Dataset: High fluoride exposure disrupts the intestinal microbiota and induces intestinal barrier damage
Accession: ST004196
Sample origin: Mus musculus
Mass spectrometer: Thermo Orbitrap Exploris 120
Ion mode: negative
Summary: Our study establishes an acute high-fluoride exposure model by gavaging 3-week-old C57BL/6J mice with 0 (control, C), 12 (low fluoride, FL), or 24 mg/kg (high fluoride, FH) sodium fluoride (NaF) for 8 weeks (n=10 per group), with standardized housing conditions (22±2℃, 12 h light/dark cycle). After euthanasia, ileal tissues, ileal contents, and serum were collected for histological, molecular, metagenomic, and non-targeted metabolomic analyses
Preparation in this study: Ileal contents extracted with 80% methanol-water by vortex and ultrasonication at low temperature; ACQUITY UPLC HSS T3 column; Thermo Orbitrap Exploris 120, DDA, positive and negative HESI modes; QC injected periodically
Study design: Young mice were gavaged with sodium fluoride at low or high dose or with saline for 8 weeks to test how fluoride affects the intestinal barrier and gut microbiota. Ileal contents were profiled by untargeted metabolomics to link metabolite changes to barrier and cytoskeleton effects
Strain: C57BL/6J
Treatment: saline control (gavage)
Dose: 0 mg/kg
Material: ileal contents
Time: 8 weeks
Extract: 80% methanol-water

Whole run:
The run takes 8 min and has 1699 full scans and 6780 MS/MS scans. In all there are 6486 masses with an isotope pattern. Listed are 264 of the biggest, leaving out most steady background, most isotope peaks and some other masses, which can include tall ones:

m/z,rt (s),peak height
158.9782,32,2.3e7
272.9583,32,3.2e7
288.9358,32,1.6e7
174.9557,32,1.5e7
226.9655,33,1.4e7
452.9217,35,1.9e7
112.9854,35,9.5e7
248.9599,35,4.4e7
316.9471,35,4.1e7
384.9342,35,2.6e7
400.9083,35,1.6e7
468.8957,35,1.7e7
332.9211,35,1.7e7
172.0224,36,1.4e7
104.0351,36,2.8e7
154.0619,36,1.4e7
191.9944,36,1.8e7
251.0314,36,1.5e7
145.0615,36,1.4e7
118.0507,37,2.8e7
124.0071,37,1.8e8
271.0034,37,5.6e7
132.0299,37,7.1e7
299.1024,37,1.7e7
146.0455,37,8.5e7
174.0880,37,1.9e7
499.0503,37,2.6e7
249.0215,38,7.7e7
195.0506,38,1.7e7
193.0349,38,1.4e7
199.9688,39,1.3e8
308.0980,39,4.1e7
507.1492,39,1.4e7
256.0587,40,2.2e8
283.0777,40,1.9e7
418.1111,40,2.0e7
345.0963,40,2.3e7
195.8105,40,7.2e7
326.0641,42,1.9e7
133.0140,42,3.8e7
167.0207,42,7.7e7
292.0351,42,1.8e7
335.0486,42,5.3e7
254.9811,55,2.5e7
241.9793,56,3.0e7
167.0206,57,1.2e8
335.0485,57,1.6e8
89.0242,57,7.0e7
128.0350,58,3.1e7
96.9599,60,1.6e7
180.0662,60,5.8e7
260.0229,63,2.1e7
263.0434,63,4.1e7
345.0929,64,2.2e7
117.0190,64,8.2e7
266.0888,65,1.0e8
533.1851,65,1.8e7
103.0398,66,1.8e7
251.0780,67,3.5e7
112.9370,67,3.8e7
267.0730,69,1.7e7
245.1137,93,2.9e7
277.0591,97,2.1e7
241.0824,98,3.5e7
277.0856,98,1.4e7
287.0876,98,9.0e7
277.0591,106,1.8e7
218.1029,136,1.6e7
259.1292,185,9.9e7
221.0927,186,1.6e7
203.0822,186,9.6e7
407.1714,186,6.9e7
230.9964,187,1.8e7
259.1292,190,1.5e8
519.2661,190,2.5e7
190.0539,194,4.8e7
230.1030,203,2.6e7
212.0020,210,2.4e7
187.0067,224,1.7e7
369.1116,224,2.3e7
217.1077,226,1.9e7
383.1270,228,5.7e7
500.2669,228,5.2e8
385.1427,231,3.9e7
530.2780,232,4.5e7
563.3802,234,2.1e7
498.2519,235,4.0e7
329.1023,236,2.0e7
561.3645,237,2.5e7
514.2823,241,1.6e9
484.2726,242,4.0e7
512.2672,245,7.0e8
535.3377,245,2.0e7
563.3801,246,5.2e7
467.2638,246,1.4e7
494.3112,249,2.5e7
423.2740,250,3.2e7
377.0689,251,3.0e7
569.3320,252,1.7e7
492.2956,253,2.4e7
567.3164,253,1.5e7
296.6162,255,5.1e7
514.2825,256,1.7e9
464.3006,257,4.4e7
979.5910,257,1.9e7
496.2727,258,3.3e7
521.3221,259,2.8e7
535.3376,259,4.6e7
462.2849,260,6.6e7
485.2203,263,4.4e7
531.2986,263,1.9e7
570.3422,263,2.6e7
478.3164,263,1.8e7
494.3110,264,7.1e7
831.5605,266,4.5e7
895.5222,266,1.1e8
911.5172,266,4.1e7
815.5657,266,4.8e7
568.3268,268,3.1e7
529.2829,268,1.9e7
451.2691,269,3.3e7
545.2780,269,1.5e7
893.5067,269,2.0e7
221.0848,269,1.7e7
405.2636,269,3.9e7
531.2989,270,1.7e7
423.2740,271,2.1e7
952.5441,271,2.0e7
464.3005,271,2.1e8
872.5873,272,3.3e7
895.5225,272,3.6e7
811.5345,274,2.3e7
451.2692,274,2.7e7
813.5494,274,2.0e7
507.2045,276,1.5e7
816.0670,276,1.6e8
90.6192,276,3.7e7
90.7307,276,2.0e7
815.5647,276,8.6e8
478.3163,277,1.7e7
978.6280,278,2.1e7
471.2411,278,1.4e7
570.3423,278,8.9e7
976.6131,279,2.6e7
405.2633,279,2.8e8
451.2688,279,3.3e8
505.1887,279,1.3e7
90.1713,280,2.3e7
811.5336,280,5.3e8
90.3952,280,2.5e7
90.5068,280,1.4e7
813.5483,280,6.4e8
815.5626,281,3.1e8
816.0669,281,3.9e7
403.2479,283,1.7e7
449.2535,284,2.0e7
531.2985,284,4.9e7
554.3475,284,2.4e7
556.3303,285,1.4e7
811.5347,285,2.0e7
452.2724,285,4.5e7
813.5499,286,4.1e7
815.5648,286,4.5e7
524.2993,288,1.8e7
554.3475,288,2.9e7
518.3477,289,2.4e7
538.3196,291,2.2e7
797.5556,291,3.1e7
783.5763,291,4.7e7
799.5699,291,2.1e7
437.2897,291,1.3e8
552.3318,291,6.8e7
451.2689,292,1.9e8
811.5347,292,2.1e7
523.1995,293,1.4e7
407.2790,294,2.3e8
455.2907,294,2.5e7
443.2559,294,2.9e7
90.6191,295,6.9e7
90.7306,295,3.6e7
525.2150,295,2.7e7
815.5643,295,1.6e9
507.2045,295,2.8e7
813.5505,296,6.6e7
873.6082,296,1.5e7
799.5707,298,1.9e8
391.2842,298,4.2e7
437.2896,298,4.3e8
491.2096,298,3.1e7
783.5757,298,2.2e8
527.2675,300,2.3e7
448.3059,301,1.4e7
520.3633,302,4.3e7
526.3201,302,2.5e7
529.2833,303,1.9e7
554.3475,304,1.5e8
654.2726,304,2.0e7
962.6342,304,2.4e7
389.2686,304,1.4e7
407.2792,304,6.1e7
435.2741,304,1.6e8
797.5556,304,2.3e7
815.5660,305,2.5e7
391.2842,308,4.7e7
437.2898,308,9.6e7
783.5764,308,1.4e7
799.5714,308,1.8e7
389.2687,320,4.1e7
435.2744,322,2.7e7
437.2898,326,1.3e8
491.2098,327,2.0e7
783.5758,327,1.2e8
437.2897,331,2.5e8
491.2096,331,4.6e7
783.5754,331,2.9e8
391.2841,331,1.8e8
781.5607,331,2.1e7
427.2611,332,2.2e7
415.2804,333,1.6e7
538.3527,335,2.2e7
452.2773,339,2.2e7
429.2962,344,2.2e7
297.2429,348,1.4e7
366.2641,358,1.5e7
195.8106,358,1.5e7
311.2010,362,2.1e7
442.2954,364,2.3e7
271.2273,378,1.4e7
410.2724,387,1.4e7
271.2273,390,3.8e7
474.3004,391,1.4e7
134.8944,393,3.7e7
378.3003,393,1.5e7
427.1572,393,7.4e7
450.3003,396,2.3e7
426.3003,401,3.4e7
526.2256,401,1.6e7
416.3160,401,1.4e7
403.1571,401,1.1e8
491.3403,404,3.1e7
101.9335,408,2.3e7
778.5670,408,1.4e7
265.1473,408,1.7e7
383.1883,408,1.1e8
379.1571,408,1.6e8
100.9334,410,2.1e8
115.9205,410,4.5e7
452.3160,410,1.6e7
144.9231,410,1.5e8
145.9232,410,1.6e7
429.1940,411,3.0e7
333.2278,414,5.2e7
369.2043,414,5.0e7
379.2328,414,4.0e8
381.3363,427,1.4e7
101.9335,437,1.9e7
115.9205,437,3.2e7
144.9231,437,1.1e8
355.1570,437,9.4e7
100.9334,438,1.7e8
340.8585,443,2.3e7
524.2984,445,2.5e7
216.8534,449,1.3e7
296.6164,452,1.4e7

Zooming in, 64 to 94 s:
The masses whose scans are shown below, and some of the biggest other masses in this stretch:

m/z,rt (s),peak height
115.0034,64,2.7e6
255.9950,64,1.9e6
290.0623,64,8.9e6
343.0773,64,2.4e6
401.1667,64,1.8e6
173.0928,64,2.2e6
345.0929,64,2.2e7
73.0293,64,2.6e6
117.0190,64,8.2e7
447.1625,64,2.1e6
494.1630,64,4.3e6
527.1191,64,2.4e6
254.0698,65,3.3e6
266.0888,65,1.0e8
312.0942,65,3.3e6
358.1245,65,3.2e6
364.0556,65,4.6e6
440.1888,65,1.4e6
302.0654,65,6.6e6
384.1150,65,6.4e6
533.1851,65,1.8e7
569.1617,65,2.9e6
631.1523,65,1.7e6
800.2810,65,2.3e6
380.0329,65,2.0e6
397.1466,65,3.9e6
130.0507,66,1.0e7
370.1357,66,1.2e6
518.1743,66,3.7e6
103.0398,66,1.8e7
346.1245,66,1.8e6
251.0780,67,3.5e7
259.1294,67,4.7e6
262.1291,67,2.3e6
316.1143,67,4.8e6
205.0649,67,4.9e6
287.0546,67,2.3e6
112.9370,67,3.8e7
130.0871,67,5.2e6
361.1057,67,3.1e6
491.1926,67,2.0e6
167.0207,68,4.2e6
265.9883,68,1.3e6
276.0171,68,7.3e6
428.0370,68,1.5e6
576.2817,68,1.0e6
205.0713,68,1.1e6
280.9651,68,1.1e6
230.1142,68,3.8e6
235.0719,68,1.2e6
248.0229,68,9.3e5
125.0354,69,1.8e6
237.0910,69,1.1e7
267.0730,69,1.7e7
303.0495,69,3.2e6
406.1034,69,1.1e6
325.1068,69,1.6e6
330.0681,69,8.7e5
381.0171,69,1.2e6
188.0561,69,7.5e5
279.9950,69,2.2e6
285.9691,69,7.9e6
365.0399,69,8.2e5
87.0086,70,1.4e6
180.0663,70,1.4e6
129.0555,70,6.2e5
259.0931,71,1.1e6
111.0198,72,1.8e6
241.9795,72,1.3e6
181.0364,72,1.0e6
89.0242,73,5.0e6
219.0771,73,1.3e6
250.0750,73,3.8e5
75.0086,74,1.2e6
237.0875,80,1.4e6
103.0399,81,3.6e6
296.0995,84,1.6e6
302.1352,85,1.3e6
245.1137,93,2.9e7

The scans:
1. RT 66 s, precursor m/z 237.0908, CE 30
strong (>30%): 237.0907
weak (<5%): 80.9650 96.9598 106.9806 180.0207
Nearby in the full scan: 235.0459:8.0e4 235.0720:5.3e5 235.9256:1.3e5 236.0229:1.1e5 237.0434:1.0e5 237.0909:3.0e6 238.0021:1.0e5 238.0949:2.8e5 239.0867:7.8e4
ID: Likely formula C8H18N2O4S ([M-H]-, ion C8H17N2O4S-). Confidence 0.95. Likely class: Carboxylic acids and derivatives.
Assigned peaks: 80.9650 = HO3S- | 96.9598 = HO4S- | 106.9806 = C2H3O3S- | 237.0907 = C8H17N2O4S- (precursor)

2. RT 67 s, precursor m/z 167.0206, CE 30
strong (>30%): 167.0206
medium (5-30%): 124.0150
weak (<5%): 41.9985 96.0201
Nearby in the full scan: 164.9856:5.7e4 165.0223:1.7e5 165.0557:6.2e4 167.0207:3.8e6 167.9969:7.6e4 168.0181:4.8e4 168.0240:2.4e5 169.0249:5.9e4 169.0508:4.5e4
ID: C5H4N4O3, seen as [M-H]-; assigned to Uric acid, O=c1[nH]c(=O)c2[nH]c(O)nc2[nH]1. Confidence 0.95.
Chance of each structure for C5H4N4O3 [M-H]-: Uric acid, O=c1[nH]c(=O)c2[nH]c(O)nc2[nH]1 (95%) | something else (5%)
Assigned peaks: 41.9985 = CNO- cyanate | 96.0201 = C3H2N3O- (C2HNO2 lost) | 124.0150 = C4H2N3O2- (HNCO lost) | 167.0206 = C5H3N4O3- (precursor)

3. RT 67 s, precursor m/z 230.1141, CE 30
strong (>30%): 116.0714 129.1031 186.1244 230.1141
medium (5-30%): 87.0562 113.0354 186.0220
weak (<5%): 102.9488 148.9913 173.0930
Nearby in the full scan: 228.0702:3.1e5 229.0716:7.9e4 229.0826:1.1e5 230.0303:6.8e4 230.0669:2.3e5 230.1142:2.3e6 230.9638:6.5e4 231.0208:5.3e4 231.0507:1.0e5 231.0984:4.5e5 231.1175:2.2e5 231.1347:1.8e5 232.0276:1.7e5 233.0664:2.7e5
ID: Tentatively Gly-Gly-Val, CC(C)C(NC(=O)CNC(=O)CN)C(=O)O or a related isomer (C9H17N3O4, [M-H]-). Confidence 0.66. Likely class: Carboxylic acids and derivatives.
Assigned peaks: 87.0562 = C3H7N2O- | 113.0354 = C4H5N2O2- | 116.0714 = C5H10NO2- | 129.1031 = C6H13N2O- | 173.0930 = C7H13N2O3- (C2H3NO lost) | 186.1244 = C8H16N3O2- (CO2 lost) | 230.1141 = C9H16N3O4- (precursor)

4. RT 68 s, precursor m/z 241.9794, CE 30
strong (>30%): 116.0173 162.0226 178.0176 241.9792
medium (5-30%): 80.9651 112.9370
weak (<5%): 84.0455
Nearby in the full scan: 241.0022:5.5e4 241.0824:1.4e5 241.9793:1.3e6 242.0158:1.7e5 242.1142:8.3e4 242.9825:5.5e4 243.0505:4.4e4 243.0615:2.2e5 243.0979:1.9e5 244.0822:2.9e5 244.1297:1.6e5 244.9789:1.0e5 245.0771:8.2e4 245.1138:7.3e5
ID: Likely formula C5H9NO6S2 ([M-H]-, ion C5H8NO6S2-). Confidence 1.00. Likely class: Carboxylic acids and derivatives.
Chance of each structure for C5H9NO6S2 [M-H]-: CC(=O)NC(CSS(=O)(=O)O)C(=O)O (in silico) (22%) | something else (78%)
Assigned peaks: 80.9651 = HO3S- | 84.0455 = C4H6NO- | 112.9370 = HO3S2- | 116.0173 = C4H6NOS- | 162.0226 = C5H8NO3S- (SO3 lost) | 178.0176 = C5H8NO4S- (O2S lost) | 241.9792 = C5H8NO6S2- (precursor)

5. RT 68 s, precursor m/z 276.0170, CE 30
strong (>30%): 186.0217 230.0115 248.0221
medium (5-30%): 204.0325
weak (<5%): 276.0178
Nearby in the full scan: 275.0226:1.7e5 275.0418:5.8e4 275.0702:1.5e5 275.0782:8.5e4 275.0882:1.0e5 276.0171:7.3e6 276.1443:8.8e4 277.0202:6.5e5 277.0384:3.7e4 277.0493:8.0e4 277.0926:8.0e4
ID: Ion formula probably C9H10NO7S-. Confidence 0.67.
Assigned peaks: 186.0217 = C7H8NO3S- (C2H2O4 lost) | 204.0325 = C7H10NO4S- (C2O3 lost) | 230.0115 = C8H8NO5S- (CH2O2 lost) | 248.0221 = C8H10NO6S- (CO lost) | 276.0178 = C9H10NO7S- (precursor)

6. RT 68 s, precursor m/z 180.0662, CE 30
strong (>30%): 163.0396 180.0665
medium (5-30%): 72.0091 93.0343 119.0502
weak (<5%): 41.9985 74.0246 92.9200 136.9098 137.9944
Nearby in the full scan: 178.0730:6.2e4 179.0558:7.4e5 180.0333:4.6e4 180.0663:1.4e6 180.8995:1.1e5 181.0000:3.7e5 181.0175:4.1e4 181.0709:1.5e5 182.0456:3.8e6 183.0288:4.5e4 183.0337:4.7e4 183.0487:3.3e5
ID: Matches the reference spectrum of Tyrosine. Formula C9H11NO3, ion [M-H]-, structure NC(Cc1ccc(O)cc1)C(=O)O. (Organic acids and derivatives / Carboxylic acids and derivatives).
Assigned peaks: 72.0091 = C2H2NO2- | 74.0246 = C2H4NO2- glycinate | 93.0343 = C6H5O- from *c1ccc(O)cc1 | 119.0502 = C8H7O- (CH3NO2 lost) | 163.0396 = C9H7O3- (NH3 lost) | 180.0665 = C9H10NO3- (precursor)

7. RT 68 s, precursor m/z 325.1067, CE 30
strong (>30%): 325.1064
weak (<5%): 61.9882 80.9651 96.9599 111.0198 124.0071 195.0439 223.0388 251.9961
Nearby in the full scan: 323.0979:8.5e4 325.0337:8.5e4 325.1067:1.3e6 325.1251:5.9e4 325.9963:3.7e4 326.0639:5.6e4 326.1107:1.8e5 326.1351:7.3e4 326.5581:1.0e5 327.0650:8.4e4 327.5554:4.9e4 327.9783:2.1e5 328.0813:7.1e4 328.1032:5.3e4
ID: The ion is C11H21N2O7S-. Confidence 0.97. Likely class: Carboxylic acids and derivatives. This scan alone may not settle the call.
Assigned peaks: 80.9651 = HO3S- | 96.9599 = HO4S- | 111.0198 = C4H3N2O2- | 124.0071 = C2H6NO3S- | 195.0439 = C5H11N2O4S- | 223.0388 = C6H11N2O5S- | 325.1064 = C11H21N2O7S- (precursor)

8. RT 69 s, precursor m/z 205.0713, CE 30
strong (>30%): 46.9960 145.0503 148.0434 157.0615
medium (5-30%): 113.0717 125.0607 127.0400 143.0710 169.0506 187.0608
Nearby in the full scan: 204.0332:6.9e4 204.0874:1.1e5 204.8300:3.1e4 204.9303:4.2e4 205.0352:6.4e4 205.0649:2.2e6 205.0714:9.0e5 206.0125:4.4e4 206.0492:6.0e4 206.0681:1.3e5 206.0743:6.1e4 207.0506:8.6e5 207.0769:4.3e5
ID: Precursor loses C2H4O2 to 145.0503. No formula scored well. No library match. The spectrum may be mixed.

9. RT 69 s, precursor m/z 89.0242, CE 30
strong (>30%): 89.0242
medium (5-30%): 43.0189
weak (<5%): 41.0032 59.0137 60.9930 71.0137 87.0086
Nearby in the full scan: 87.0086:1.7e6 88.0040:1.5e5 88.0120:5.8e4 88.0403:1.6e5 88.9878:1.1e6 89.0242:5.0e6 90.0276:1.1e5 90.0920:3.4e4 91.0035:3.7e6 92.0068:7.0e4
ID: The ion is C3H5O3-. May be an in-source fragment. Confidence 1.00.
Assigned peaks: 41.0032 = C2HO- (CH4O2 lost) | 43.0189 = C2H3O- (CH2O2 lost) | 59.0137 = C2H3O2- (CH2O lost) | 60.9930 = CHO3- (C2H4 lost) | 71.0137 = C3H3O2- (H2O lost) | 89.0242 = C3H5O3- (precursor)

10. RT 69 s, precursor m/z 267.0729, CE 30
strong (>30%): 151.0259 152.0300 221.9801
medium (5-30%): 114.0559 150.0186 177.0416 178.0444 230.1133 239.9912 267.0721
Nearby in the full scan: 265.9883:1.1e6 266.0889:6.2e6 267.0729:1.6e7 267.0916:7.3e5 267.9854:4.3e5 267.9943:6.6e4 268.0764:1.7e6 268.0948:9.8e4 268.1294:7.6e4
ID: Likely formula C10H12N4O5 ([M-H]-, ion C10H11N4O5-). Confidence 0.99. Likely class: Purine nucleosides.
Chance of each structure for C10H12N4O5 [M-H]-: O=c1[nH]c(=O)c2ncn(C3CC(O)C(CO)O3)c2[nH]1 (16%) | O=c1[nH]c2ncn(C3CC(O)C(CO)O3)c(=O)c2[nH]1 (8%) | xanthosine, O=c1nc(O)c2c(ncn2C2CC(O)C(CO)O2)[nH]1 (6%) | O=c1c2ncn(C3CC(O)C(CO)O3)c2ncn1O (4%) | O=c1[nH]c2cn(C3CC(O)C(CO)O3)c(=O)nc2[nH]1 (3%) | something else (63%)
Assigned peaks: 114.0559 = C5H8NO2- | 150.0186 = C7H4NO3- | 151.0259 = C5H3N4O2- | 177.0416 = C7H5N4O2- (C3H6O3 lost) | 267.0721 = C10H11N4O5- (precursor)

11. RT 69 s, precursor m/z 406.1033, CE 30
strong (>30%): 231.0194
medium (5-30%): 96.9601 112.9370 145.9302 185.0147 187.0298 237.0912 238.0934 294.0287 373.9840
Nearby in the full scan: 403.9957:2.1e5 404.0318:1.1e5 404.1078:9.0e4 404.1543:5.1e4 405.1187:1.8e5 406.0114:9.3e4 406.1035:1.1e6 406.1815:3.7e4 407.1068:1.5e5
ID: No formula scored well. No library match.

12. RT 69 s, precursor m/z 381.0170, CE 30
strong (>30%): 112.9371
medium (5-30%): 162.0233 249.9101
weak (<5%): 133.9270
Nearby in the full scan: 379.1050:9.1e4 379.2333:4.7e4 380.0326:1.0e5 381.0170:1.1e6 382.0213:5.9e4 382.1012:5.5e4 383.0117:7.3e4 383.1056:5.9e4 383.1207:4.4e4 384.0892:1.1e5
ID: Likely inorganic or metal-containing ion. Confidence 0.65.

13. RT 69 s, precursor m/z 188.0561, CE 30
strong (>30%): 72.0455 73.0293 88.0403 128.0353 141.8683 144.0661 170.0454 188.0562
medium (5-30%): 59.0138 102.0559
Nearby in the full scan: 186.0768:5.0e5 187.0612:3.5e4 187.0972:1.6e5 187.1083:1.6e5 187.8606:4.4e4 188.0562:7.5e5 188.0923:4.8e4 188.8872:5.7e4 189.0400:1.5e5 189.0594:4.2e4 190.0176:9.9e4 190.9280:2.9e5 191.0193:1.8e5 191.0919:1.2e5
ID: The ion is C7H10NO5-. Confidence 1.00. Likely class: Carboxylic acids and derivatives.
Assigned peaks: 59.0138 = C2H3O2- | 72.0455 = C3H6NO- | 73.0293 = C3H5O2- | 88.0403 = C3H6NO2- | 102.0559 = C4H8NO2- (C3H2O3 lost) | 128.0353 = C5H6NO3- (C2H4O2 lost) | 144.0661 = C6H10NO3- (CO2 lost) | 170.0454 = C7H8NO4- (H2O lost) | 188.0562 = C7H10NO5- (precursor)

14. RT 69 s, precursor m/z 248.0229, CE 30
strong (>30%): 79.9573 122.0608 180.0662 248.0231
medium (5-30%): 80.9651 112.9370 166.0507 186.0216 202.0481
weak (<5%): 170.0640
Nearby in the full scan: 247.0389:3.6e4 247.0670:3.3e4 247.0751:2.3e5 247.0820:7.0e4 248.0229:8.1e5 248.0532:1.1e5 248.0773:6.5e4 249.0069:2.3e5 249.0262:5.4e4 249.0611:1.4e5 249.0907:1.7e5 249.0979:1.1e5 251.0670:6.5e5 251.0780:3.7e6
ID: Comes out with scan 5, which has this ion among its fragments, so it may be a piece broken off in the ion source. From this scan alone: Likely formula C8H11NO6S ([M-H]-, ion C8H10NO6S-). Confidence 0.71.
Assigned peaks: 80.9651 = HO3S- | 122.0608 = C7H8NO- | 166.0507 = C8H8NO3- (H2O3S lost) | 248.0231 = C8H10NO6S- (precursor)

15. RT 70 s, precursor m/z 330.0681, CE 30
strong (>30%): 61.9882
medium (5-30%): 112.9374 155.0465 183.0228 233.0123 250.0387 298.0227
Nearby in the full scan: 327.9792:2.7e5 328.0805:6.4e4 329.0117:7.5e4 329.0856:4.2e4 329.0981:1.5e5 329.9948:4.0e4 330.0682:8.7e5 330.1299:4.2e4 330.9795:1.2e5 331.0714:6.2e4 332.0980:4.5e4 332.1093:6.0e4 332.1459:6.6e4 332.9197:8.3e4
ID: Comes out with scan 10, and together they fit one molecule, C10H12N4O5, as [M-H]- there and [M+NO3]- here. From this scan alone: Candidate ion formulas, none certain: C13H17ClN3O3S-, score 0.08. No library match.

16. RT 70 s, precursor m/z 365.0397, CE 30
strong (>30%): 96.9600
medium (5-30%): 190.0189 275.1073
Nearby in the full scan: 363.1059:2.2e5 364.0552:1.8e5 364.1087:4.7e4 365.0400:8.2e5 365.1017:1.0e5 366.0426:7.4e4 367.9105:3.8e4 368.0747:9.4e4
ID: Likely inorganic or metal-containing ion. Confidence 0.80.

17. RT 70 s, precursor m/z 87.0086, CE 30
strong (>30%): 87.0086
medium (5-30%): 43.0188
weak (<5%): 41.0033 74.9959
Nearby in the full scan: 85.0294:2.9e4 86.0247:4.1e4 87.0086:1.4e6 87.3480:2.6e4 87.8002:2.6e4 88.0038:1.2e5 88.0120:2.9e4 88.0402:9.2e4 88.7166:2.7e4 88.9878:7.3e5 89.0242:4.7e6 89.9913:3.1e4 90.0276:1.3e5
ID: The ion is C3H3O3-. Confidence 1.00.
Assigned peaks: 41.0033 = C2HO- (CH2O2 lost) | 43.0188 = C2H3O- (CO2 lost) | 87.0086 = C3H3O3- (precursor)

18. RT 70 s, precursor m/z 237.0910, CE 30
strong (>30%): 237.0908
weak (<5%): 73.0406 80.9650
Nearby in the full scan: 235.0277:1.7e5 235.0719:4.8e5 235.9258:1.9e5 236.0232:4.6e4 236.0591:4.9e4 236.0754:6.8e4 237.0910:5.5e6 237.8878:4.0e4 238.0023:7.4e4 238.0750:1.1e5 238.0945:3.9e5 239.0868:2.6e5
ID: Likely formula C8H18N2O4S ([M-H]-, ion C8H17N2O4S-). This scan alone may not settle the call. Confidence 0.83.
Chance of each structure for C8H18N2O4S [M-H]-: CCNCCCC(=O)NCCS(=O)(=O)O (in silico) (9%) | NCCCCCC(=O)NCCS(=O)(=O)O (in silico) (4%) | something else (87%)
Assigned peaks: 73.0406 = C2H5N2O- | 80.9650 = HO3S- | 237.0908 = C8H17N2O4S- (precursor)

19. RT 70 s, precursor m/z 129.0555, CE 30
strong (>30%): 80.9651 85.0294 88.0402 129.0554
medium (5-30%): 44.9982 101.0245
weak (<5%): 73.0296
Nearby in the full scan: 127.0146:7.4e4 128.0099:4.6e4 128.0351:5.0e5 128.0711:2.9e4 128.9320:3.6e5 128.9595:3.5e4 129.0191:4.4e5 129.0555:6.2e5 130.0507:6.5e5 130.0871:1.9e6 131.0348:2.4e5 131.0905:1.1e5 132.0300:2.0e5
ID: Likely formula C6H10O3 ([M-H]-, ion C6H9O3-). The spectrum may be mixed.

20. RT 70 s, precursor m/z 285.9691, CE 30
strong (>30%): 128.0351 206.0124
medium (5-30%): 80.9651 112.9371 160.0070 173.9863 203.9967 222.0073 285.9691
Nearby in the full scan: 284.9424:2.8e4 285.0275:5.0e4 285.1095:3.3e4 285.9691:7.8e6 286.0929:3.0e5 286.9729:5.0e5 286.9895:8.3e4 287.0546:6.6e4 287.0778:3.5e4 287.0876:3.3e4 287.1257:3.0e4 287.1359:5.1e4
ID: Precursor loses SO3 to 206.0124. Candidate ion formulas, none certain: C6H8NO8S2-, score 0.74. Top candidate: [M-H]- of C6H9NO8S2. Assuming C6H8NO8S2-: fragment formulas: 222.0073 C6H8NO6S-, 206.0124 C6H8NO5S-, 203.9967 C6H6NO5S-, 173.9863 C5H4NO4S-, 160.0070 C5H6NO3S-, 128.0351 C5H6NO3-, 112.9371 HO3S2-, 80.9651 HO3S-. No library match.

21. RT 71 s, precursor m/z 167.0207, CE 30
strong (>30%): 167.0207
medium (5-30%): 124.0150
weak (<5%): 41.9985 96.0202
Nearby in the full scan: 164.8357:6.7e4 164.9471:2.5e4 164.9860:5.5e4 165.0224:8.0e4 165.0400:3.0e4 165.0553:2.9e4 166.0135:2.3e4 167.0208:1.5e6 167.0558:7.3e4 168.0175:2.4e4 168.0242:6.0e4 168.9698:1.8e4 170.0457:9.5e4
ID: C5H4N4O3, seen as [M-H]-; assigned to Uric acid, O=c1[nH]c(=O)c2[nH]c(O)nc2[nH]1. Confidence 0.94. Likely class: Imidazopyrimidines.
Chance of each structure for C5H4N4O3 [M-H]-: Uric acid, O=c1[nH]c(=O)c2[nH]c(O)nc2[nH]1 (94%) | something else (6%)
Assigned peaks: 41.9985 = CNO- cyanate | 96.0202 = C3H2N3O- (C2HNO2 lost) | 124.0150 = C4H2N3O2- (HNCO lost) | 167.0207 = C5H3N4O3- (precursor)

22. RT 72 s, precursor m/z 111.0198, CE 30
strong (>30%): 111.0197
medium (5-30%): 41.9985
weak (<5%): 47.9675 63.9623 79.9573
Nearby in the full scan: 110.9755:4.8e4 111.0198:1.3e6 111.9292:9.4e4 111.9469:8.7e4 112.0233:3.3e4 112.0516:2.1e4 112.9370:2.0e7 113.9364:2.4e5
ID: The ion is C4H3N2O2-. Confidence 1.00.
Chance of each structure for C4H4N2O2 [M-H]-: Uracil, O=c1cc[nH]c(=O)[nH]1 (16%) | something else (84%)
Assigned peaks: 41.9985 = CNO- (C3H3NO lost) | 111.0197 = C4H3N2O2- (precursor)

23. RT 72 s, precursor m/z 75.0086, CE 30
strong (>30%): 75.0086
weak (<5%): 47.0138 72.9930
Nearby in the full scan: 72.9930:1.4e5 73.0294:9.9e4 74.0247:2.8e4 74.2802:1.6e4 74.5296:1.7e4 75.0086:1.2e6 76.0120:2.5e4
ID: The ion is C2H3O3-. This scan alone may not settle the call.

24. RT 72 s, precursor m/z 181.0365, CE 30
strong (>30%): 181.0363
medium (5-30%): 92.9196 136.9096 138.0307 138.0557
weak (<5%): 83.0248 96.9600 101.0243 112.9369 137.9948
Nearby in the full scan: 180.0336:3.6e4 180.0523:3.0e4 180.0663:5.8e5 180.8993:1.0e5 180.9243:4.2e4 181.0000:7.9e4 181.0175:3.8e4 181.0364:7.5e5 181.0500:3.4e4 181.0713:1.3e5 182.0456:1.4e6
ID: Likely formula C6H6N4O3 ([M-H]-, ion C6H5N4O3-).

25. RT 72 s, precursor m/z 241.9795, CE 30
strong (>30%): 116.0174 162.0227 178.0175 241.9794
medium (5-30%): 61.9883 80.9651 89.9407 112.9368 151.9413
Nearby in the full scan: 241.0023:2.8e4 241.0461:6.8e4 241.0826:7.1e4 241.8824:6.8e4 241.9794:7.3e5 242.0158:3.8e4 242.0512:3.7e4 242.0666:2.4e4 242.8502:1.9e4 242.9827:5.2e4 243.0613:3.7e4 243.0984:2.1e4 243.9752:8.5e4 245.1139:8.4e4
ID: Likely formula C5H9NO6S2 ([M-H]-, ion C5H8NO6S2-). Confidence 0.99.
Chance of each structure for C5H9NO6S2 [M-H]-: CC(=O)NC(CSS(=O)(=O)O)C(=O)O (in silico) (22%) | something else (78%)
Assigned peaks: 80.9651 = HO3S- | 112.9368 = HO3S2- | 116.0174 = C4H6NOS- | 162.0227 = C5H8NO3S- (SO3 lost) | 178.0175 = C5H8NO4S- (O2S lost) | 241.9794 = C5H8NO6S2- (precursor)

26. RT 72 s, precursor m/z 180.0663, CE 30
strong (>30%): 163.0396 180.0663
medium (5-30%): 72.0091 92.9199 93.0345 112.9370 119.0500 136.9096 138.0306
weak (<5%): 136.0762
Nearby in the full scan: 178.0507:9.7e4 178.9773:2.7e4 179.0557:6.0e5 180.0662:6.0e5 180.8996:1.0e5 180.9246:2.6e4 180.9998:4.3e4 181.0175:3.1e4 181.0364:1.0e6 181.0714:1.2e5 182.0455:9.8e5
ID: Level 3: C9H11NO3 | [M-H]- | Tyrosine or isomer | NC(Cc1ccc(O)cc1)C(=O)O. (Carboxylic acids and derivatives).
Assigned peaks: 72.0091 = C2H2NO2- | 93.0345 = C6H5O- (C3H5NO2 lost) | 119.0500 = C8H7O- (CH3NO2 lost) | 136.0762 = C8H10NO- (CO2 lost) | 163.0396 = C9H7O3- (NH3 lost) | 180.0663 = C9H10NO3- (precursor)

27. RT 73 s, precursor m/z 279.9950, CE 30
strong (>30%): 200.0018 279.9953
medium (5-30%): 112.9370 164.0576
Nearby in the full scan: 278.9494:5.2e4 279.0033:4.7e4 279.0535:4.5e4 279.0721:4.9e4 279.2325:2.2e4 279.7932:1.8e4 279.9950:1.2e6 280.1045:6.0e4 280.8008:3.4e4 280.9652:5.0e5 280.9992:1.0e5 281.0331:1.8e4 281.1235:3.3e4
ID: Likely formula C8H11NO6S2 ([M-H]-, ion C8H10NO6S2-). Confidence 0.99.
Assigned peaks: 112.9370 = HO3S2- | 200.0018 = C7H6NO4S- (CH4O2S lost) | 279.9953 = C8H10NO6S2- (precursor)

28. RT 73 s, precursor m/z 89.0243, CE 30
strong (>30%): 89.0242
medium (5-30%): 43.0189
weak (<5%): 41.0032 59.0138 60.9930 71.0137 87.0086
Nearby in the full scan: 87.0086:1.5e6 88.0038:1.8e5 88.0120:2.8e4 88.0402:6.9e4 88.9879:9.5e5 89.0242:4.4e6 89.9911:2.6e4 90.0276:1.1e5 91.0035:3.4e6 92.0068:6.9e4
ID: The ion is C3H5O3-. Confidence 1.00.
Assigned peaks: 41.0032 = C2HO- (CH4O2 lost) | 43.0189 = C2H3O- (CH2O2 lost) | 59.0138 = C2H3O2- (CH2O lost) | 60.9930 = CHO3- (C2H4 lost) | 71.0137 = C3H3O2- (H2O lost) | 89.0242 = C3H5O3- (precursor)

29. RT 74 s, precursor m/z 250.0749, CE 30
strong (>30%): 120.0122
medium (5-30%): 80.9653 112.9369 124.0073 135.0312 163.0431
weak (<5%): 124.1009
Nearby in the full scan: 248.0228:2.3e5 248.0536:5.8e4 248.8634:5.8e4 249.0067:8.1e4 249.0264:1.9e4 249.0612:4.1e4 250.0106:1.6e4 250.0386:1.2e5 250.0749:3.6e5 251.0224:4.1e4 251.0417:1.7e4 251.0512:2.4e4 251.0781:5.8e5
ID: No formula scored well. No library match.

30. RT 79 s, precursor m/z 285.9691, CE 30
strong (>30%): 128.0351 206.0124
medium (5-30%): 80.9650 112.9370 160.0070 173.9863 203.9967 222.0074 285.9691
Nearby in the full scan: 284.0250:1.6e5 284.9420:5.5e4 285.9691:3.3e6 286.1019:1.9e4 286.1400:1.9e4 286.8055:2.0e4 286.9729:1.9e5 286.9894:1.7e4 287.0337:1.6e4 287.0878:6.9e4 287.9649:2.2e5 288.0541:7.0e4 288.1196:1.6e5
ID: Precursor loses SO3 to 206.0124. Candidate ion formulas, none certain: C6H8NO8S2-, score 0.74. Top candidate: [M-H]- of C6H9NO8S2. Assuming C6H8NO8S2-: peaks explained: 222.0074 C6H8NO6S-, 206.0124 C6H8NO5S-, 203.9967 C6H6NO5S-, 173.9863 C5H4NO4S-, 160.0070 C5H6NO3S-, 128.0351 C5H6NO3-, 112.9370 HO3S2-, 80.9650 HO3S-. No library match.

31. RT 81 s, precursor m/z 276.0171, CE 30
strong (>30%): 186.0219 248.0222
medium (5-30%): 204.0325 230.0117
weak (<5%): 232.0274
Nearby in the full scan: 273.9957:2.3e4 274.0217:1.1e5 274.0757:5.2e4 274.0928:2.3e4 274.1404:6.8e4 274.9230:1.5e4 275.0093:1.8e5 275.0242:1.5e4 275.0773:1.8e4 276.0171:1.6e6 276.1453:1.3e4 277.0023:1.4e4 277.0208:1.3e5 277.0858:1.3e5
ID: Ion formula probably C9H10NO7S-. Confidence 0.67.
Assigned peaks: 186.0219 = C7H8NO3S- (C2H2O4 lost) | 204.0325 = C7H10NO4S- (C2O3 lost) | 230.0117 = C8H8NO5S- (CH2O2 lost) | 232.0274 = C8H10NO5S- (CO2 lost) | 248.0222 = C8H10NO6S- (CO lost)

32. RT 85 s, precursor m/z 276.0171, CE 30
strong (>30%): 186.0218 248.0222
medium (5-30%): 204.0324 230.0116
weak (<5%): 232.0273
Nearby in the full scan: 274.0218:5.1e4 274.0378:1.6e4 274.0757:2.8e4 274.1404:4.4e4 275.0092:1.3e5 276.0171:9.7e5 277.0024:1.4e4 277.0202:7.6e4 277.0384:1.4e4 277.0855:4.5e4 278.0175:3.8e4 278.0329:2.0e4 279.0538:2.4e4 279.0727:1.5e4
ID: Ion formula probably C9H10NO7S-. Confidence 0.67.
Assigned peaks: 186.0218 = C7H8NO3S- (C2H2O4 lost) | 204.0324 = C7H10NO4S- (C2O3 lost) | 230.0116 = C8H8NO5S- (CH2O2 lost) | 232.0273 = C8H10NO5S- (CO2 lost) | 248.0222 = C8H10NO6S- (CO lost)

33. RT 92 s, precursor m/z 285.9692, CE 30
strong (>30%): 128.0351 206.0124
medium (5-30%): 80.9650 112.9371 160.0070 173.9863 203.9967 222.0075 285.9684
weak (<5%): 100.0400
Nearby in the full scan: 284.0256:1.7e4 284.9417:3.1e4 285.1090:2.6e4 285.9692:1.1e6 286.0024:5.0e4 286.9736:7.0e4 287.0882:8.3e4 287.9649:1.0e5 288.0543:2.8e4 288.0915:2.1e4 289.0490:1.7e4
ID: Precursor loses SO3 to 206.0124. Candidate ion formulas, none certain: C6H8NO8S2-, score 0.65. Top candidate: [M-H]- of C6H9NO8S2. Assuming C6H8NO8S2-: fragment formulas: 222.0075 C6H8NO6S-, 206.0124 C6H8NO5S-, 203.9967 C6H6NO5S-, 173.9863 C5H4NO4S-, 160.0070 C5H6NO3S-, 128.0351 C5H6NO3-, 112.9371 HO3S2-, 100.0400 C4H6NO2-, 80.9650 HO3S-. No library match.

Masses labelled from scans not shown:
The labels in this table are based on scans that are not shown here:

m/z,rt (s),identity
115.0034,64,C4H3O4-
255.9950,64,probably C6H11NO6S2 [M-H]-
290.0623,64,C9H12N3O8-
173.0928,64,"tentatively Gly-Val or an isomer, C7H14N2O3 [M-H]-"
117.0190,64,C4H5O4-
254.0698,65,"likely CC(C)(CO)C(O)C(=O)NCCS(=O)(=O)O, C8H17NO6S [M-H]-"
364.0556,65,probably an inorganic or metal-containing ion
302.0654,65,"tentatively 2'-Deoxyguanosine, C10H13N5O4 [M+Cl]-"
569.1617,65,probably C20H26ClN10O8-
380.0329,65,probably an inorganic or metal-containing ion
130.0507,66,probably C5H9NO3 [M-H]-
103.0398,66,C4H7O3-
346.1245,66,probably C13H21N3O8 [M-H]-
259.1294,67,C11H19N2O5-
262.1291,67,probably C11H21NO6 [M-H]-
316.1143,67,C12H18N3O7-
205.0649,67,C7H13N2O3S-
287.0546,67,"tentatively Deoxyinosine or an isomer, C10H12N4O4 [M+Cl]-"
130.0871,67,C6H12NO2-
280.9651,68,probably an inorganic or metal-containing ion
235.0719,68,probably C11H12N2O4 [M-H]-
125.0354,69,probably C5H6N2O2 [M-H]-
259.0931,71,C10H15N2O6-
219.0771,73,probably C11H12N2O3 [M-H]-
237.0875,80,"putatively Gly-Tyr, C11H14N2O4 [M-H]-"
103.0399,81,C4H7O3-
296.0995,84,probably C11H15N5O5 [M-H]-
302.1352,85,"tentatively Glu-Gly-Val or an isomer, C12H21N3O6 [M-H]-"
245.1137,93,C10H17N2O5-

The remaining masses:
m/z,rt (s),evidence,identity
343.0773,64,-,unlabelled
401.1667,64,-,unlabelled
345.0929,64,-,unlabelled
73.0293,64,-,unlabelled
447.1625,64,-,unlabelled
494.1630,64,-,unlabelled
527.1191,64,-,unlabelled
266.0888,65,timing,probably [M-H]- of the molecule that gives 302.0654 (tentatively 2'-Deoxyguanosine)
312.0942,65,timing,probably [M+HCOO]- of the molecule that gives 302.0654 (tentatively 2'-Deoxyguanosine)
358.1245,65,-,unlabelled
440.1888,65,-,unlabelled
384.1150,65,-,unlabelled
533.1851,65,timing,probably [2M-H]- of the molecule that gives 302.0654 (tentatively 2'-Deoxyguanosine)
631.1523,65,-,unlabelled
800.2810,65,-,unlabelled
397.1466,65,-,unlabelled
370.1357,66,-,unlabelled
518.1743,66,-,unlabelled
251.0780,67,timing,probably [M-H]- of the molecule that gives 287.0546 (tentatively Deoxyinosine or an isomer)
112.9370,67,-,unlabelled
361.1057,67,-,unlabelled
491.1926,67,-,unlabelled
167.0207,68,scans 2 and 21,"Uric acid, C5H4N4O3 [M-H]-"
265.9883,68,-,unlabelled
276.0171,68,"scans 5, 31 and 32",tentatively C9H10NO7S-
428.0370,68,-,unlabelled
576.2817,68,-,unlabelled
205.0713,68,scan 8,unlabelled
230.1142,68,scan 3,"tentatively Gly-Gly-Val or an isomer, C9H17N3O4 [M-H]-"
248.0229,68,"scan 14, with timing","C8H10NO6S-, probably an in-source fragment of the molecule that gives 276.0171 (tentatively C9H10NO7S-)"
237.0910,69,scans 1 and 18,probably C8H18N2O4S [M-H]-
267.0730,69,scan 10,probably C10H12N4O5 [M-H]-
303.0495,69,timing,probably [M+Cl]- of the molecule that gives 267.0730 (C10H12N4O5)
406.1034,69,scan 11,unlabelled
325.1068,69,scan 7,probably C11H21N2O7S-
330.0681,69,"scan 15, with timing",probably [M+NO3]- of the molecule that gives 267.0730 (C10H12N4O5)
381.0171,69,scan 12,probably an inorganic or metal-containing ion
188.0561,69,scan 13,C7H10NO5-
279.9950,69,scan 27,probably C8H11NO6S2 [M-H]-
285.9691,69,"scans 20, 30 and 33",unlabelled
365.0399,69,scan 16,probably an inorganic or metal-containing ion
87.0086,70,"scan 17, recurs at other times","C3H3O3- (perhaps background, or a peak's tail)"
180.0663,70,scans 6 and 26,"putatively Tyrosine, C9H11NO3 [M-H]-"
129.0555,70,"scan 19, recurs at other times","probably C6H10O3 [M-H]- (the spectrum may be mixed) (perhaps background, or a peak's tail)"
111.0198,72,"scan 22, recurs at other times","C4H3N2O2- (perhaps background, or a peak's tail)"
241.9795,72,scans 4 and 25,probably C5H9NO6S2 [M-H]-
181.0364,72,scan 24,probably C6H6N4O3 [M-H]-
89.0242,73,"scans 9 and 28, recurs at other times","C3H5O3- (perhaps background, or a peak's tail)"
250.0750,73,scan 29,unlabelled
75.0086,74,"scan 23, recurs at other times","probably C2H3O3- (perhaps background, or a peak's tail)"

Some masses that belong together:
- At 65 s, 4 masses probably come from one molecule, tentatively 2'-Deoxyguanosine (C10H13N5O4): 302.0654 [M+Cl]-, 266.0888 [M-H]-, 312.0942 [M+HCOO]- and 533.1851 [2M-H]-.
- At 67 s, 2 masses probably come from one molecule, tentatively Deoxyinosine or an isomer (C10H12N4O4): 287.0546 [M+Cl]- and 251.0780 [M-H]-.
- At 69 s, 3 masses probably come from one molecule, C10H12N4O5: 267.0730 [M-H]-, 303.0495 [M+Cl]- and 330.0681 [M+NO3]-.